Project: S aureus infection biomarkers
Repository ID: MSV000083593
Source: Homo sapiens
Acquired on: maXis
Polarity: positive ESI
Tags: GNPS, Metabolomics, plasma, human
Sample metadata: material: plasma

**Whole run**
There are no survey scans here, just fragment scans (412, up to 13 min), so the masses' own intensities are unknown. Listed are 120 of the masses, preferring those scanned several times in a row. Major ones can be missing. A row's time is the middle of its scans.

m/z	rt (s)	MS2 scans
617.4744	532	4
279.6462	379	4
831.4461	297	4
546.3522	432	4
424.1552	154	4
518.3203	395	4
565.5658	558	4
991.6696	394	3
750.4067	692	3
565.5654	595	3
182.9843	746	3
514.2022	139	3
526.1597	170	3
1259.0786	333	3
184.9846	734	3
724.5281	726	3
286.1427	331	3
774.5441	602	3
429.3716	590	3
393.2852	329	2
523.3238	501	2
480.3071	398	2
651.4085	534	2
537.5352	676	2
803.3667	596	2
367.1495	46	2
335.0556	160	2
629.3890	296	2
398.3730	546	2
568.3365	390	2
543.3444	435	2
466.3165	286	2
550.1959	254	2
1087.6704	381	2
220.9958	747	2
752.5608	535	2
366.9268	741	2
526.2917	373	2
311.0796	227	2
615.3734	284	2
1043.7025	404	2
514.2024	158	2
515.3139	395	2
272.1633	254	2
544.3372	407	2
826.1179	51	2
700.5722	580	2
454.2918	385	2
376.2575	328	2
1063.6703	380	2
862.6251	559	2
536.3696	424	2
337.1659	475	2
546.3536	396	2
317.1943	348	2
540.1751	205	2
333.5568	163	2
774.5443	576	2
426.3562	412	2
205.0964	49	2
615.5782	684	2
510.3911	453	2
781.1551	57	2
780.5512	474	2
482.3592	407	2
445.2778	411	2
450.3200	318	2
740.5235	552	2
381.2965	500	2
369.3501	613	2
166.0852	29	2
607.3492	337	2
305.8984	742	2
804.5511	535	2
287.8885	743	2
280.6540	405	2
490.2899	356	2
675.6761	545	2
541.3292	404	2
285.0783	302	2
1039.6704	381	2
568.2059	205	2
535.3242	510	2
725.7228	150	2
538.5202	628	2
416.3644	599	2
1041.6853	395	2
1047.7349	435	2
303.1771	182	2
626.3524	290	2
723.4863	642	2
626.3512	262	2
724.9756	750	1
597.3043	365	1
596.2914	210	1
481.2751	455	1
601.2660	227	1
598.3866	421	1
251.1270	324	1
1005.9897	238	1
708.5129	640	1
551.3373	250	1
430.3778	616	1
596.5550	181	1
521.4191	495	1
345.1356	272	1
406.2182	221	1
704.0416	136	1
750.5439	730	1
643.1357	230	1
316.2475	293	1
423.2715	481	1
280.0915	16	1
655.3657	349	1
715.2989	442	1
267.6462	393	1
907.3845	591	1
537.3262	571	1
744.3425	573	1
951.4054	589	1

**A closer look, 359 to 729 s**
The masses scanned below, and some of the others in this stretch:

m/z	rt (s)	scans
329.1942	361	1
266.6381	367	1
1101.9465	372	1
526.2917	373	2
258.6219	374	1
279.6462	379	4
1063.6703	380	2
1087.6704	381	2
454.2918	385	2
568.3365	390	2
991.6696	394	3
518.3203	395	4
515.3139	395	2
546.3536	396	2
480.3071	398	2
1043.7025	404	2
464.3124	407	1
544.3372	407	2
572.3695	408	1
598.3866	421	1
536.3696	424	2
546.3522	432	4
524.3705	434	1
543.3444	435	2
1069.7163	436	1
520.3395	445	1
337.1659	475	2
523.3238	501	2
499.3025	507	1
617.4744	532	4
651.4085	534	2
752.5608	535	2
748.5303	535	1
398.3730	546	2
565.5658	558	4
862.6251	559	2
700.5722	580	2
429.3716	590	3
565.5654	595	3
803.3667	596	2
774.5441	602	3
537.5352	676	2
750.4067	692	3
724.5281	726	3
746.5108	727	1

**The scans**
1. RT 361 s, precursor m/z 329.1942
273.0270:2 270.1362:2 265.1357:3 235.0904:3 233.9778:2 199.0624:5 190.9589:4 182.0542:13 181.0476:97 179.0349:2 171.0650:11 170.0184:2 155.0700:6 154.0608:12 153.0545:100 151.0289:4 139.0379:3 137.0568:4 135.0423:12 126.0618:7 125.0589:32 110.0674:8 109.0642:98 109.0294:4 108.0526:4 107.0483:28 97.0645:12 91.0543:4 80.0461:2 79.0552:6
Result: Ion C17H29O6+, likely [M+H]+ of C17H28O6; structure open. Confidence 0.97.
Possible structures for C17H28O6 [M+H]+ (probability): 8% 3,5-bis(butoxycarbonyl)cyclohexane-1-carboxylic acid, CCCCOC(=O)C1CC(C(=O)O)CC(C(=O)OCCCC)C1; 6% CC(C)COC(=O)C1CCCC(C(=O)O)C1C(=O)OCC(C)C; 6% 2,3-bis(butoxycarbonyl)cyclohexane-1-carboxylic acid, CCCCOC(=O)C1CCCC(C(=O)O)C1C(=O)OCCCC; 5% 2,6-bis(butoxycarbonyl)cyclohexane-1-carboxylic acid, CCCCOC(=O)C1CCCC(C(=O)OCCCC)C1C(=O)O; 5% 3,4-bis(butoxycarbonyl)cyclohexane-1-carboxylic acid, CCCCOC(=O)C1CCC(C(=O)O)CC1C(=O)OCCCC; 70% other
Peak assignments: 91.0543 C7H7+; 97.0645 C6H9O+; 107.0483 C7H7O+; 109.0642 C7H9O+; 125.0589 C7H9O2+; 135.0423 C8H7O2+; 153.0545 C8H9O3+; 155.0700 C8H11O3+; 171.0650 C8H11O4+; 181.0476 C9H9O4+

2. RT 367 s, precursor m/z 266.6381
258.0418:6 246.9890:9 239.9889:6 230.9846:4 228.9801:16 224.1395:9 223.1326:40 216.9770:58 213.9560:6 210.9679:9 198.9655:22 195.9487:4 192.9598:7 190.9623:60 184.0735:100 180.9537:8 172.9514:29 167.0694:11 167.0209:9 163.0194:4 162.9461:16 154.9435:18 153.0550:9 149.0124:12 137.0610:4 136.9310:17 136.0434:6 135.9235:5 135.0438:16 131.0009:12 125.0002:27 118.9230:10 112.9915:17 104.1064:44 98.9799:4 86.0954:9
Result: Unassigned.

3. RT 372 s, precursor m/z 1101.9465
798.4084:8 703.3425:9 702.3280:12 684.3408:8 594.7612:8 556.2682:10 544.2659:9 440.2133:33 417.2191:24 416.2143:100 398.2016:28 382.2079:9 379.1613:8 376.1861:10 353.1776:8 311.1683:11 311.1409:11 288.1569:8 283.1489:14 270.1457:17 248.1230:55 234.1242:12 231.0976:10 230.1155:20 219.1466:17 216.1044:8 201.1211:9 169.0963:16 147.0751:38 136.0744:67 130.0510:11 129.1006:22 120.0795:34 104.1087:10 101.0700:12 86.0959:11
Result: Fragments with one fitting formula: 147.0751 C5H11N2O3+, 101.0700 C4H9N2O+, 86.0959 C5H12N+.

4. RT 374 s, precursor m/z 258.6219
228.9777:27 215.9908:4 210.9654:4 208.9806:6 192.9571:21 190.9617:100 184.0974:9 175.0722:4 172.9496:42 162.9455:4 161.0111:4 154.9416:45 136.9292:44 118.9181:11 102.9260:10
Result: Reads as inorganic or metal-containing ion. Confidence 0.80.

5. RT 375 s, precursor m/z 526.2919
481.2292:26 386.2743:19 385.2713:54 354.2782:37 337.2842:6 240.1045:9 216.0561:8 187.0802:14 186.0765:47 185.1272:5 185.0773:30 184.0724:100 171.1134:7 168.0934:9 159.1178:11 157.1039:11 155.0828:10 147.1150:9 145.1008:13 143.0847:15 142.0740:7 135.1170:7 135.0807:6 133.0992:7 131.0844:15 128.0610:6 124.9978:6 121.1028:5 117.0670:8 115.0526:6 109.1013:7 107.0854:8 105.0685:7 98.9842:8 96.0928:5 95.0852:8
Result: Composition C27H45NO7P+; not identified further. Confidence 1.00.
Peak assignments: 95.0852 C7H11+; 98.9842 H4O4P+; 105.0685 C8H9+; 107.0854 C8H11+; 109.1013 C8H13+; 115.0526 C9H7+; 131.0844 C10H11+; 133.0992 C10H13+; 135.0807 C9H11O+; 135.1170 C10H15+; 143.0847 C11H11+; 145.1008 C11H13+; 147.1150 C11H15+; 155.0828 C5H16O3P+; 186.0765 C8H12NO4+; 354.2782 C24H36NO+; 385.2713 C25H37O3+; 481.2292 C25H38O7P+

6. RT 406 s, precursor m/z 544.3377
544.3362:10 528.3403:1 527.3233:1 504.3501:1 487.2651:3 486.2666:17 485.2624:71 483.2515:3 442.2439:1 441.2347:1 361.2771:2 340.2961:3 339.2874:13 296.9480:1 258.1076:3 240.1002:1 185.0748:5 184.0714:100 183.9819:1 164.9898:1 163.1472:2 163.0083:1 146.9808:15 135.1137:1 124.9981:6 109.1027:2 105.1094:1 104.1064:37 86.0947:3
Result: Composition C26H52NNaO7P+; not identified further. Confidence 1.00.
Peak assignments: 104.1064 C5H14NO+; 146.9808 C2H5NaO4P+; 485.2624 C23H43NaO7P+; 544.3362 C26H52NNaO7P+ (precursor)

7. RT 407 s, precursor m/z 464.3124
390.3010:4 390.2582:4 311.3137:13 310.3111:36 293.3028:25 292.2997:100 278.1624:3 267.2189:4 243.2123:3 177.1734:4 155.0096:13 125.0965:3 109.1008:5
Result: C23H46NO6P, seen as [M+H]+: LPE O-18:2.
Peak assignments: 155.0096 C3H8O5P+; 292.2997 C20H38N+; 310.3111 C20H40NO+

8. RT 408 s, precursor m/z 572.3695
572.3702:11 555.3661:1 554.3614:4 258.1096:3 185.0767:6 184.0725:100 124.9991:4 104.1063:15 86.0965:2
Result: Fragments are those of a lysophosphatidylcholine. Mass fits LPC 22:4, C30H54NO7P, as [M+H]+.
Peak assignments: 104.1063 C5H14NO+; 572.3702 C30H55NO7P+ (precursor)

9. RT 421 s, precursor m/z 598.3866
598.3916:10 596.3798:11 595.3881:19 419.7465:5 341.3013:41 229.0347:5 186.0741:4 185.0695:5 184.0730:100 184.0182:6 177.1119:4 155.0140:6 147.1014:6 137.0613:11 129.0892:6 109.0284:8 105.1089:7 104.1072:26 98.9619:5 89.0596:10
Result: Level 3: LPC 24:5 | C32H56NO7P | [M+H]+.
Peak assignments: 104.1072 C5H14NO+; 109.0284 C6H5O2+; 129.0892 C7H13O2+; 147.1014 C7H15O3+; 186.0741 C8H12NO4+; 341.3013 C21H41O3+

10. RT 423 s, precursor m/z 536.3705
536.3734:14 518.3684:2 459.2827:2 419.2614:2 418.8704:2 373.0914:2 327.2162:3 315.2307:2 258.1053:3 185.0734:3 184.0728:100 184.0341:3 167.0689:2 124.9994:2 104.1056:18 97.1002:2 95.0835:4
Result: LPC 19:1, C27H54NO7P, [M+H]+; lysophosphatidylcholine by its class-specific fragments.
Peak assignments: 104.1056 C5H14NO+; 536.3734 C27H55NO7P+ (precursor)

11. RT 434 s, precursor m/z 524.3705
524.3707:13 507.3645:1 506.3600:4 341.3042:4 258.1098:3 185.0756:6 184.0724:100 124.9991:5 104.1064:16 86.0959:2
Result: Lipid: LPC 18:0 (C26H54NO7P, [M+H]+).
Peak assignments: 104.1064 C5H14NO+; 124.9991 C2H6O4P+; 506.3600 C26H53NO6P+; 524.3707 C26H55NO7P+ (precursor)

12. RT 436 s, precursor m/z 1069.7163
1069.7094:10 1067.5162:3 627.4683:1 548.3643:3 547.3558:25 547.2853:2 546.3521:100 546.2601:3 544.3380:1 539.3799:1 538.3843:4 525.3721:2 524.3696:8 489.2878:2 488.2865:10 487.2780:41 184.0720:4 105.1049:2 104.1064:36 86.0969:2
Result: Elutes with scan 11, and the two masses fit one molecule, C26H54NO7P, as [M+H]+ there and [2M+Na]+ here. That would make the ion C52H108N2NaO14P2+.

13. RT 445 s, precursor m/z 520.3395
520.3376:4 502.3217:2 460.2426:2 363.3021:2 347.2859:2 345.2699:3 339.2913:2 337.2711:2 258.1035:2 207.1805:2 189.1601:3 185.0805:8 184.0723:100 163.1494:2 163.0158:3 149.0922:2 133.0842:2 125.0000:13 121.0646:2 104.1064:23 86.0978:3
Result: Fragments are those of a lysophosphatidylcholine. Mass fits LPC 18:2, C26H50NO7P, as [M+H]+. The chain is known only by its carbons and double bonds.
Peak assignments: 104.1064 C5H14NO+; 125.0000 C2H6O4P+; 185.0805 C9H13O4+; 520.3376 C26H51NO7P+ (precursor)

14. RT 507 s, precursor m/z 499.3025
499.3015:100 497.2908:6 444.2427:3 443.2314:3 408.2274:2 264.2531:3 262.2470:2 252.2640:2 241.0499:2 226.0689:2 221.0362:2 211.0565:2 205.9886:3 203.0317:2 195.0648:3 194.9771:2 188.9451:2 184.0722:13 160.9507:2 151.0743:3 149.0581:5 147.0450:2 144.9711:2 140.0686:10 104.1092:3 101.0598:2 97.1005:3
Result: Fragments with one fitting formula: 101.0598 C5H9O2+, 97.1005 C7H13+.

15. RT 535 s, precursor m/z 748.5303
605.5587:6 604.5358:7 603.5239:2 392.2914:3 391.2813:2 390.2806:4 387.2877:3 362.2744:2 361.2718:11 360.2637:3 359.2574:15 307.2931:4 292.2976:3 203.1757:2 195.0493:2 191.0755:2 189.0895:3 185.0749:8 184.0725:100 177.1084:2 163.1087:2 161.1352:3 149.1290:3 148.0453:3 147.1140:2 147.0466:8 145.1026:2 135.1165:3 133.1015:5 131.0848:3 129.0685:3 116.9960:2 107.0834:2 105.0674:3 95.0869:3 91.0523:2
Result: Ion formula probably C43H75NO7P+. Confidence 0.56.
Peak assignments: 133.1015 C10H13+; 359.2574 C23H35O3+; 361.2718 C23H37O3+

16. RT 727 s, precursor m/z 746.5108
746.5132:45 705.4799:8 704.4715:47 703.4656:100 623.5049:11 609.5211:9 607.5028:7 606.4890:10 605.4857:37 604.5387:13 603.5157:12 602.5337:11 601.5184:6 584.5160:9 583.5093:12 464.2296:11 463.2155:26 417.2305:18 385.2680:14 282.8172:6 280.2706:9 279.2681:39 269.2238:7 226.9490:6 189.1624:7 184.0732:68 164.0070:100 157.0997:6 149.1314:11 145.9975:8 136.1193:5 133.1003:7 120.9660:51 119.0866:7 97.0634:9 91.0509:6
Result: Ion formula probably C43H73NO7P+. This scan alone may not settle the call. Confidence 0.75.
Peak assignments: 97.0634 C6H9O+; 133.1003 C10H13+; 149.1314 C11H17+; 157.0997 C12H13+; 189.1624 C14H21+; 269.2238 C20H29+; 279.2681 C19H35O+; 385.2680 C18H42O6P+; 607.5028 C41H67O3+; 609.5211 C41H69O3+; 623.5049 C41H67O4+; 703.4656 C41H68O7P+; 705.4799 C41H70O7P+; 746.5132 C43H73NO7P+ (precursor)

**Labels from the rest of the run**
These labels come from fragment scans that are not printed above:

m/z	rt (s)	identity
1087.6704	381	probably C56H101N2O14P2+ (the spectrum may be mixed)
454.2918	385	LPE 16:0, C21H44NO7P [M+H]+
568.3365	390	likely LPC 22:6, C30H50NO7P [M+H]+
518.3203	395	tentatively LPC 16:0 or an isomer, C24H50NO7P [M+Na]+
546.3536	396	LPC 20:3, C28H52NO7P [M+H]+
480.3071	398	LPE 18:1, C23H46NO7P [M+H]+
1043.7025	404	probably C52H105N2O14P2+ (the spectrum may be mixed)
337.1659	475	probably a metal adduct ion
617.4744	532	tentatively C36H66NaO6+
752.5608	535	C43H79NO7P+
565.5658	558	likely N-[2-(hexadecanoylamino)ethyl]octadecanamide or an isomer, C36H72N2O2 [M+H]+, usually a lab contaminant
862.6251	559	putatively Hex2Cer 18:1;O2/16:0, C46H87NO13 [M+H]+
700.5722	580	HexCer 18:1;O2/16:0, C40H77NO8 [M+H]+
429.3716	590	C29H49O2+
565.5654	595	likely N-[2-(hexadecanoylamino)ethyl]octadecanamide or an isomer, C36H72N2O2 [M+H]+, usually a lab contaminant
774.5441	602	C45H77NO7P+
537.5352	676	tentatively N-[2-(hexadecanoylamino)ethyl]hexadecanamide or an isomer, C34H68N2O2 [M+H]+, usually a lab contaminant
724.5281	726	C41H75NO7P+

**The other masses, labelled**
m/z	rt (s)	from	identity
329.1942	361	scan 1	probably C17H28O6 [M+H]+
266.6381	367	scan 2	not assigned
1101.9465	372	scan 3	not assigned
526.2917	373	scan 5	C27H45NO7P+
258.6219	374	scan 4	probably an inorganic or metal-containing ion
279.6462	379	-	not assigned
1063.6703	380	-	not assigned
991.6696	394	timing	probably [2M+H]+ of the molecule that gives 518.3203 (tentatively LPC 16:0 or an isomer)
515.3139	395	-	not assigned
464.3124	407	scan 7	putatively LPE O-18:2, C23H46NO6P [M+H]+
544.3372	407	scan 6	C26H52NNaO7P+
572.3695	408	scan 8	LPC 22:4, C30H54NO7P [M+H]+
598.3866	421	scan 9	LPC 24:5, C32H56NO7P [M+H]+
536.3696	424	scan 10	LPC 19:1, C27H54NO7P [M+H]+
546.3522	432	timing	probably [M+Na]+ of the molecule that gives 524.3705 (LPC 18:0)
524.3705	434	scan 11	LPC 18:0, C26H54NO7P [M+H]+
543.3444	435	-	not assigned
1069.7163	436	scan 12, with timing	probably [2M+Na]+ of the molecule that gives 524.3705 (LPC 18:0)
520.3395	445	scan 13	LPC 18:2, C26H50NO7P [M+H]+
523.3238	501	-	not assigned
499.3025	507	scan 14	not assigned
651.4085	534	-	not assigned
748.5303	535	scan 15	tentatively C43H75NO7P+
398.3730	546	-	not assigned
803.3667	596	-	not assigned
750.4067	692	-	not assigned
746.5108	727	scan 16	tentatively C43H73NO7P+

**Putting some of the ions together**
- At 395 s, 2 masses probably come from one molecule, tentatively LPC 16:0 or an isomer (C24H50NO7P): 518.3203 [M+Na]+ and 991.6696 [2M+H]+.
- At 434 s, 3 masses probably come from one molecule, LPC 18:0 (C26H54NO7P): 524.3705 [M+H]+, 546.3522 [M+Na]+ and 1069.7163 [2M+Na]+.